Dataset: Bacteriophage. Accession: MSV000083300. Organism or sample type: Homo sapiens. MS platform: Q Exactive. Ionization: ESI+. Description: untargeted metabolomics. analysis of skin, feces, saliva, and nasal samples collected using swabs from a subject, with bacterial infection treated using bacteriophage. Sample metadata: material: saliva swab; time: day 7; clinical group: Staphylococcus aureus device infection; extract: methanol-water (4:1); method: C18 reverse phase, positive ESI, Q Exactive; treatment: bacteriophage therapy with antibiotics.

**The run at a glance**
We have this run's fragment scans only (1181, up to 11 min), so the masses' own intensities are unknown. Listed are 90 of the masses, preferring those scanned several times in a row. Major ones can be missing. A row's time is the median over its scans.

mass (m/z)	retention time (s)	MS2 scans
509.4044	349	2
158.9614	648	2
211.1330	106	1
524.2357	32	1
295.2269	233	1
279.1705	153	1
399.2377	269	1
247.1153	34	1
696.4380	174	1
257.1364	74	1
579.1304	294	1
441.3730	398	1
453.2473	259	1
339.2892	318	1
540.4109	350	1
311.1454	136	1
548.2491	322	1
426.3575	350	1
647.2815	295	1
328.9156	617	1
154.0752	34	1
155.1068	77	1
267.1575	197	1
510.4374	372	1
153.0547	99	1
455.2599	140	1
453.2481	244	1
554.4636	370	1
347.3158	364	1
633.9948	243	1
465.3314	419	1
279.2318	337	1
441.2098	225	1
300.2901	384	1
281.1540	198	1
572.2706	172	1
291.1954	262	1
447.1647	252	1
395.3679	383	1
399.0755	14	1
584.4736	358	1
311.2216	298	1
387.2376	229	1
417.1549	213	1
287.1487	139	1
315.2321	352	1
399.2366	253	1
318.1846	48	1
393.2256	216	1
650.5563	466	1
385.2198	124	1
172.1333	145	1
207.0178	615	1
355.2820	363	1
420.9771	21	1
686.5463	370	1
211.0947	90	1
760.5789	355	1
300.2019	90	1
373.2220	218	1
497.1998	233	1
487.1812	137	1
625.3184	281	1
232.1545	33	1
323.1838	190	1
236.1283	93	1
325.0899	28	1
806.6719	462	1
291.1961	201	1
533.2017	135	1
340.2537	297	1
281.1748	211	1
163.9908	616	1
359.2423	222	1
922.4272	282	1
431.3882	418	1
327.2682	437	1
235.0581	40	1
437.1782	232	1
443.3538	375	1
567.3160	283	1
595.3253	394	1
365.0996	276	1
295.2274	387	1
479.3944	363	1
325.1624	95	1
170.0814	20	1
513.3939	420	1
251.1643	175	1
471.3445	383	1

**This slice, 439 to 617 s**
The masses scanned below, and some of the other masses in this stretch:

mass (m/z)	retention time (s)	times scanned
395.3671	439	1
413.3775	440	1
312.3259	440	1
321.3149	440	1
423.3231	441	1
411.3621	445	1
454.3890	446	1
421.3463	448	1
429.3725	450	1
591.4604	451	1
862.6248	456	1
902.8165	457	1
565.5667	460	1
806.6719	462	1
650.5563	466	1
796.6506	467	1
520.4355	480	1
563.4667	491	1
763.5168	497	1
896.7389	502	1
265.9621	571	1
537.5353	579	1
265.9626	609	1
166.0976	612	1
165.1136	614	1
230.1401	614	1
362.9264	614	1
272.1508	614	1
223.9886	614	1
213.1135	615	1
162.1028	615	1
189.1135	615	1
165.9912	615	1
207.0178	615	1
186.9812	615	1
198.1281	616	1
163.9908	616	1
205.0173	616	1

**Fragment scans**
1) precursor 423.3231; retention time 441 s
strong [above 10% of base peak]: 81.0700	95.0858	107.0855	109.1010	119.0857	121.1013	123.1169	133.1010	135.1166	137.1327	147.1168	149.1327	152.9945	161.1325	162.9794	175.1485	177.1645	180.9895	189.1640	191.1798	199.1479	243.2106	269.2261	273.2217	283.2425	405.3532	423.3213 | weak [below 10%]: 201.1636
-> C27H44NaO2+; most likely C27H44O2 as [M+Na]+. No structure assigned.
Structure candidates for C27H44O2 [M+Na]+, most likely first: alfacalcidol, C=C1C(=CC=C2CCCC3(C)C2CCC3C(C)CCCC(C)C)CC(O)CC1O (0.27); Calcidiol, C=C1CCC(O)CC1=CC=C1CCCC2(C)C1CCC2C(C)CCCC(C)(C)O (0.17); 7-Oxocholesterol, CC(C)CCCC(C)C1CCC2C3C(=O)C=C4CC(O)CCC4(C)C3CCC12C (0.04); C=C1CCC(O)CC1=CC=C1CCCC2(C)C1CCC2C(C)CCC(O)C(C)C (0.04); 22-Hydroxyvitamin D3, C=C1CCC(O)CC1=CC=C1CCCC2(C)C1CCC2C(C)C(O)CCC(C)C (0.03); none of these (0.45)
Annotated peaks: 81.0700 = C6H9+; 95.0858 = C7H11+; 107.0855 = C8H11+; 109.1010 = C8H13+; 119.0857 = C9H11+; 121.1013 = C9H13+; 123.1169 = C9H15+; 133.1010 = C10H13+; 135.1166 = C10H15+; 137.1327 = C10H17+; 147.1168 = C11H15+; 149.1327 = C11H17+; 161.1325 = C12H17+; 175.1485 = C13H19+; 177.1645 = C13H21+; 189.1640 = C14H21+; 191.1798 = C14H23+; 199.1479 = C15H19+; 201.1636 = C15H21+; 243.2106 = C18H27+; 269.2261 = C20H29+; 273.2217 = C19H29O+; 283.2425 = C21H31+; 423.3213 = C27H44NaO2+ (precursor)

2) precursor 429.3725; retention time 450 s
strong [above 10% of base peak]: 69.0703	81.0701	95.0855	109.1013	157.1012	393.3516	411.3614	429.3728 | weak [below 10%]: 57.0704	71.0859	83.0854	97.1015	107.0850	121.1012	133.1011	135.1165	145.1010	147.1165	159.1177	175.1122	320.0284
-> [M+H]+ of C29H48O2; a weak lead is CCC(CCC(C)C1CCC2C3C(=O)C=C4CC(O)CCC4(C)C3CCC12C)C(C)C or something close to it. Class: Steroids and steroid derivatives.
Structure candidates for C29H48O2 [M+H]+, most likely first: CCC(CCC(C)C1CCC2C3C(=O)C=C4CC(O)CCC4(C)C3CCC12C)C(C)C (0.36); Stigmastane-3,6-dione, CCC(CCC(C)C1CCC2C3CC(=O)C4CC(=O)CCC4(C)C3CCC12C)C(C)C (0.08); CCC(CCC(C)C1CCC2C3C(C=O)=C4CC(O)CCC4(C)C3CCC12C)C(C)C (0.04); CCC(CCC(C)C1CCC2C3C(=O)C(=O)C4CCCCC4(C)C3CCC12C)C(C)C (0.03); none of these (0.49)
Annotated peaks: 57.0704 = C4H9+; 69.0703 = C5H9+; 71.0859 = C5H11+; 81.0701 = C6H9+; 83.0854 = C6H11+; 95.0855 = C7H11+; 97.1015 = C7H13+; 107.0850 = C8H11+; 109.1013 = C8H13+; 121.1012 = C9H13+; 133.1011 = C10H13+; 135.1165 = C10H15+; 145.1010 = C11H13+; 147.1165 = C11H15+; 157.1012 = C12H13+; 159.1177 = C12H15+; 175.1122 = C12H15O+; 393.3516 = C29H45+ (loss of 2 H2O); 411.3614 = C29H47O+ (loss of H2O); 429.3728 = C29H49O2+ (precursor)

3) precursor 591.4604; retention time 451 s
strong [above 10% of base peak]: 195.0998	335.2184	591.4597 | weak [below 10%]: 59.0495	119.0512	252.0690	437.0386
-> Ion formula probably C34H64NaO6+. This scan alone may not settle the call.
Annotated peaks: 59.0495 = C3H7O+; 195.0998 = C9H16NaO3+; 335.2184 = C18H32NaO4+; 591.4597 = C34H64NaO6+ (precursor)

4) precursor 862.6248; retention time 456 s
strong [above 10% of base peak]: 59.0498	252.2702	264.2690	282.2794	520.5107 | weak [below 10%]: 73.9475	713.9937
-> C46H88NO13+; most likely C46H87NO13 as [M+H]+. No structure assigned. Class: Sphingolipids.
Annotated peaks: 59.0498 = C3H7O+; 264.2690 = C18H34N+; 282.2794 = C18H36NO+; 520.5107 = C34H66NO2+

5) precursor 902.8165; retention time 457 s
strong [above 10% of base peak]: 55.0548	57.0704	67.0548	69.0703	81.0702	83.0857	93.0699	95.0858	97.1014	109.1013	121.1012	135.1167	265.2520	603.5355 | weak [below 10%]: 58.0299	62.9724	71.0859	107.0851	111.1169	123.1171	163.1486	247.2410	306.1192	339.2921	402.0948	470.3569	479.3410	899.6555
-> Lipid: TG 54:3 (C57H104O6, [M+NH4]+).
Annotated peaks: 55.0548 = C4H7+; 57.0704 = C4H9+; 67.0548 = C5H7+; 69.0703 = C5H9+; 71.0859 = C5H11+; 81.0702 = C6H9+; 83.0857 = C6H11+; 93.0699 = C7H9+; 95.0858 = C7H11+; 97.1014 = C7H13+; 107.0851 = C8H11+; 109.1013 = C8H13+; 111.1169 = C8H15+; 121.1012 = C9H13+; 123.1171 = C9H15+; 135.1167 = C10H15+; 163.1486 = C12H19+; 265.2520 = C18H33O+; 603.5355 = C39H71O4+

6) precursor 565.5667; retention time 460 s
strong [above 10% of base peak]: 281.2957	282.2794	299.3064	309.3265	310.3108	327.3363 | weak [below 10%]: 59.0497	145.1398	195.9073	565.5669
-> [M+H]+ of C36H72N2O2; probably N-[2-(hexadecanoylamino)ethyl]octadecanamide, CCCCCCCCCCCCCCCCCC(=O)NCCNC(=O)CCCCCCCCCCCCCCC or a near isomer.
Annotated peaks: 59.0497 = C3H7O+; 281.2957 = C18H37N2+; 282.2794 = C18H36NO+; 299.3064 = C18H39N2O+; 309.3265 = C20H41N2+; 310.3108 = C20H40NO+; 327.3363 = C20H43N2O+; 565.5669 = C36H73N2O2+ (precursor)

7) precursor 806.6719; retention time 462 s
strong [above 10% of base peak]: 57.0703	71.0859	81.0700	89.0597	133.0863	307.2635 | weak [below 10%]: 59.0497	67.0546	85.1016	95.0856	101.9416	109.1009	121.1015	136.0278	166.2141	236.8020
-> Small ions: 133.0863 C6H13O3+, 121.1015 C9H13+, 109.1009 C8H13+, 95.0856 C7H11+, 89.0597 C4H9O2+, 85.1016 C6H13+, 81.0700 C6H9+, 71.0859 C5H11+, 67.0546 C5H7+, 59.0497 C3H7O+, 57.0703 C4H9+.

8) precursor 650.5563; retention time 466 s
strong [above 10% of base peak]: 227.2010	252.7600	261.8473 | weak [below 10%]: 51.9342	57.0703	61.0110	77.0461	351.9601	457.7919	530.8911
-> Small ions: 57.0703 C4H9+. Formula candidates: C36H76NO8+ 0.17.

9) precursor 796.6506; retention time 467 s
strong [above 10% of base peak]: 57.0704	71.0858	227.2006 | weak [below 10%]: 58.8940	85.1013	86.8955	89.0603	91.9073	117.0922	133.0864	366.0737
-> [M+NH4]+ of C43H86O11; probably CCCCCCCCCCCCCOCCOCCOCCOCCOCCOCCOCCOCCOCCOC(=O)CCCCCCCCCCC or a near isomer. Class: Fatty Acyls.
Annotated peaks: 57.0704 = C4H9+; 71.0858 = C5H11+; 227.2006 = C14H27O2+

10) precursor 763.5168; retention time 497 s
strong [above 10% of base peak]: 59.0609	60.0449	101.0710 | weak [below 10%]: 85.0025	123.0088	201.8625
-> Small ions: 101.0710 C4H9N2O+, 60.0449 C2H6NO+, 59.0609 C2H7N2+.

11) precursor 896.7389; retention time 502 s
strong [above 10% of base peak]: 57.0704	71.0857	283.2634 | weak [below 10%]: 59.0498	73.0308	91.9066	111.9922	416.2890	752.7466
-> Small ions: 71.0857 C5H11+, 59.0498 C3H7O+, 57.0704 C4H9+.

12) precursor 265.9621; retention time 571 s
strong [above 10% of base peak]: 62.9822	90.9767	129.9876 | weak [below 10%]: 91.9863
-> Likely inorganic or metal-containing ion.

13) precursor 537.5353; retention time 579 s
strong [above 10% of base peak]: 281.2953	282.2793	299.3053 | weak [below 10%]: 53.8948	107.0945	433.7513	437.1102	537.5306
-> [M+H]+ of C34H68N2O2; probably N-[2-(hexadecanoylamino)ethyl]hexadecanamide, CCCCCCCCCCCCCCCC(=O)NCCNC(=O)CCCCCCCCCCCCCCC or a near isomer. Class: Fatty Acyls.
Annotated peaks: 281.2953 = C18H37N2+; 282.2793 = C18H36NO+; 299.3053 = C18H39N2O+; 537.5306 = C34H69N2O2+ (precursor)

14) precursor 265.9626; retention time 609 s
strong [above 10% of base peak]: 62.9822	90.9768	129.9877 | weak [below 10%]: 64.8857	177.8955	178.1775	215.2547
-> Likely inorganic or metal-containing ion.

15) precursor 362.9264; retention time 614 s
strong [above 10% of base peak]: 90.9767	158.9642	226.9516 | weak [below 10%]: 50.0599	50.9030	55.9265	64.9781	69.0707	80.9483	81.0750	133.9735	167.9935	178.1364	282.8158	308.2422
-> Likely salt cluster ion.

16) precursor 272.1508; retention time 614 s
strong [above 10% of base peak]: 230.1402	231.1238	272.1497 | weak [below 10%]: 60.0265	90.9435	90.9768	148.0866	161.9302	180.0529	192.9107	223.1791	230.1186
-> Likely inorganic or metal-containing ion. This scan alone may not settle the call.

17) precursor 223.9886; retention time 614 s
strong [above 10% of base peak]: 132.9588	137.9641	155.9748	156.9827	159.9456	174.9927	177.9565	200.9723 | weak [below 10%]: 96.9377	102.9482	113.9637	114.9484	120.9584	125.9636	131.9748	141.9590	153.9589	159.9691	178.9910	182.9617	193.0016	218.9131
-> Likely inorganic or metal-containing ion.

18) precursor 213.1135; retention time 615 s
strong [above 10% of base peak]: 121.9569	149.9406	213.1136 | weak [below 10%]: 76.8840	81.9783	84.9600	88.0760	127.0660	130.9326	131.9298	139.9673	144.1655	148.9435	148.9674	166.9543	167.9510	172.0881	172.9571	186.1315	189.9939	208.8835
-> Likely inorganic or metal-containing ion.

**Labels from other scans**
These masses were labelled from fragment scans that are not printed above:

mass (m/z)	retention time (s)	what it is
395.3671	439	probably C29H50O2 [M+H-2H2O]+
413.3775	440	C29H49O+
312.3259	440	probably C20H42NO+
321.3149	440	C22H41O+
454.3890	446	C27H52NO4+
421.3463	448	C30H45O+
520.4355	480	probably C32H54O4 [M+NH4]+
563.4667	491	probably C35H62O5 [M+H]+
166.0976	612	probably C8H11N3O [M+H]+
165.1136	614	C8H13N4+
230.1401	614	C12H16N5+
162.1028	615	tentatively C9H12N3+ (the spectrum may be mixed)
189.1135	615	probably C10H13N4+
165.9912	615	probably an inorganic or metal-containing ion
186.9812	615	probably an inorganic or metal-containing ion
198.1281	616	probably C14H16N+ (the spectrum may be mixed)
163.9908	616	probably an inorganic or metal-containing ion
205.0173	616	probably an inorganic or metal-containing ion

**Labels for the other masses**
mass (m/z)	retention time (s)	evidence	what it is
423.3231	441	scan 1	probably C27H44O2 [M+Na]+
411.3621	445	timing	probably [M+H-H2O]+ of the molecule that gives 429.3725 (C29H48O2)
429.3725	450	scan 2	tentatively CCC(CCC(C)C1CCC2C3C(=O)C=C4CC(O)CCC4(C)C3CCC12C)C(C)C or an isomer, C29H48O2 [M+H]+
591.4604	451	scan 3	tentatively C34H64NaO6+
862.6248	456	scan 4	probably C46H87NO13 [M+H]+
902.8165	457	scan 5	TG 54:3, C57H104O6 [M+NH4]+
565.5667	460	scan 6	likely N-[2-(hexadecanoylamino)ethyl]octadecanamide or an isomer, C36H72N2O2 [M+H]+, usually a lab contaminant
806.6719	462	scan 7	unknown
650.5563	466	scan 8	unknown
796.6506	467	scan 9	likely CCCCCCCCCCCCCOCCOCCOCCOCCOCCOCCOCCOCCOCCOC(=O)CCCCCCCCCCC or an isomer, C43H86O11 [M+NH4]+, usually a lab contaminant
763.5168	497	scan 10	unknown
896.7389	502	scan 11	unknown
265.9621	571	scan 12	probably an inorganic or metal-containing ion
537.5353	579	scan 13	likely N-[2-(hexadecanoylamino)ethyl]hexadecanamide or an isomer, C34H68N2O2 [M+H]+, usually a lab contaminant
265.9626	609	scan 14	probably an inorganic or metal-containing ion
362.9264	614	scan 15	probably a salt cluster ion
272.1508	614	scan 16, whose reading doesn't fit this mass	unknown
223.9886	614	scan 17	probably an inorganic or metal-containing ion
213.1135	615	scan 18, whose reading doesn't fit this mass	unknown
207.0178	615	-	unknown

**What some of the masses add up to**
- At 450 s, 2 masses probably come from one molecule, tentatively CCC(CCC(C)C1CCC2C3C(=O)C=C4CC(O)CCC4(C)C3CCC12C)C(C)C or an isomer (C29H48O2): 429.3725 [M+H]+ and 411.3621 [M+H-H2O]+.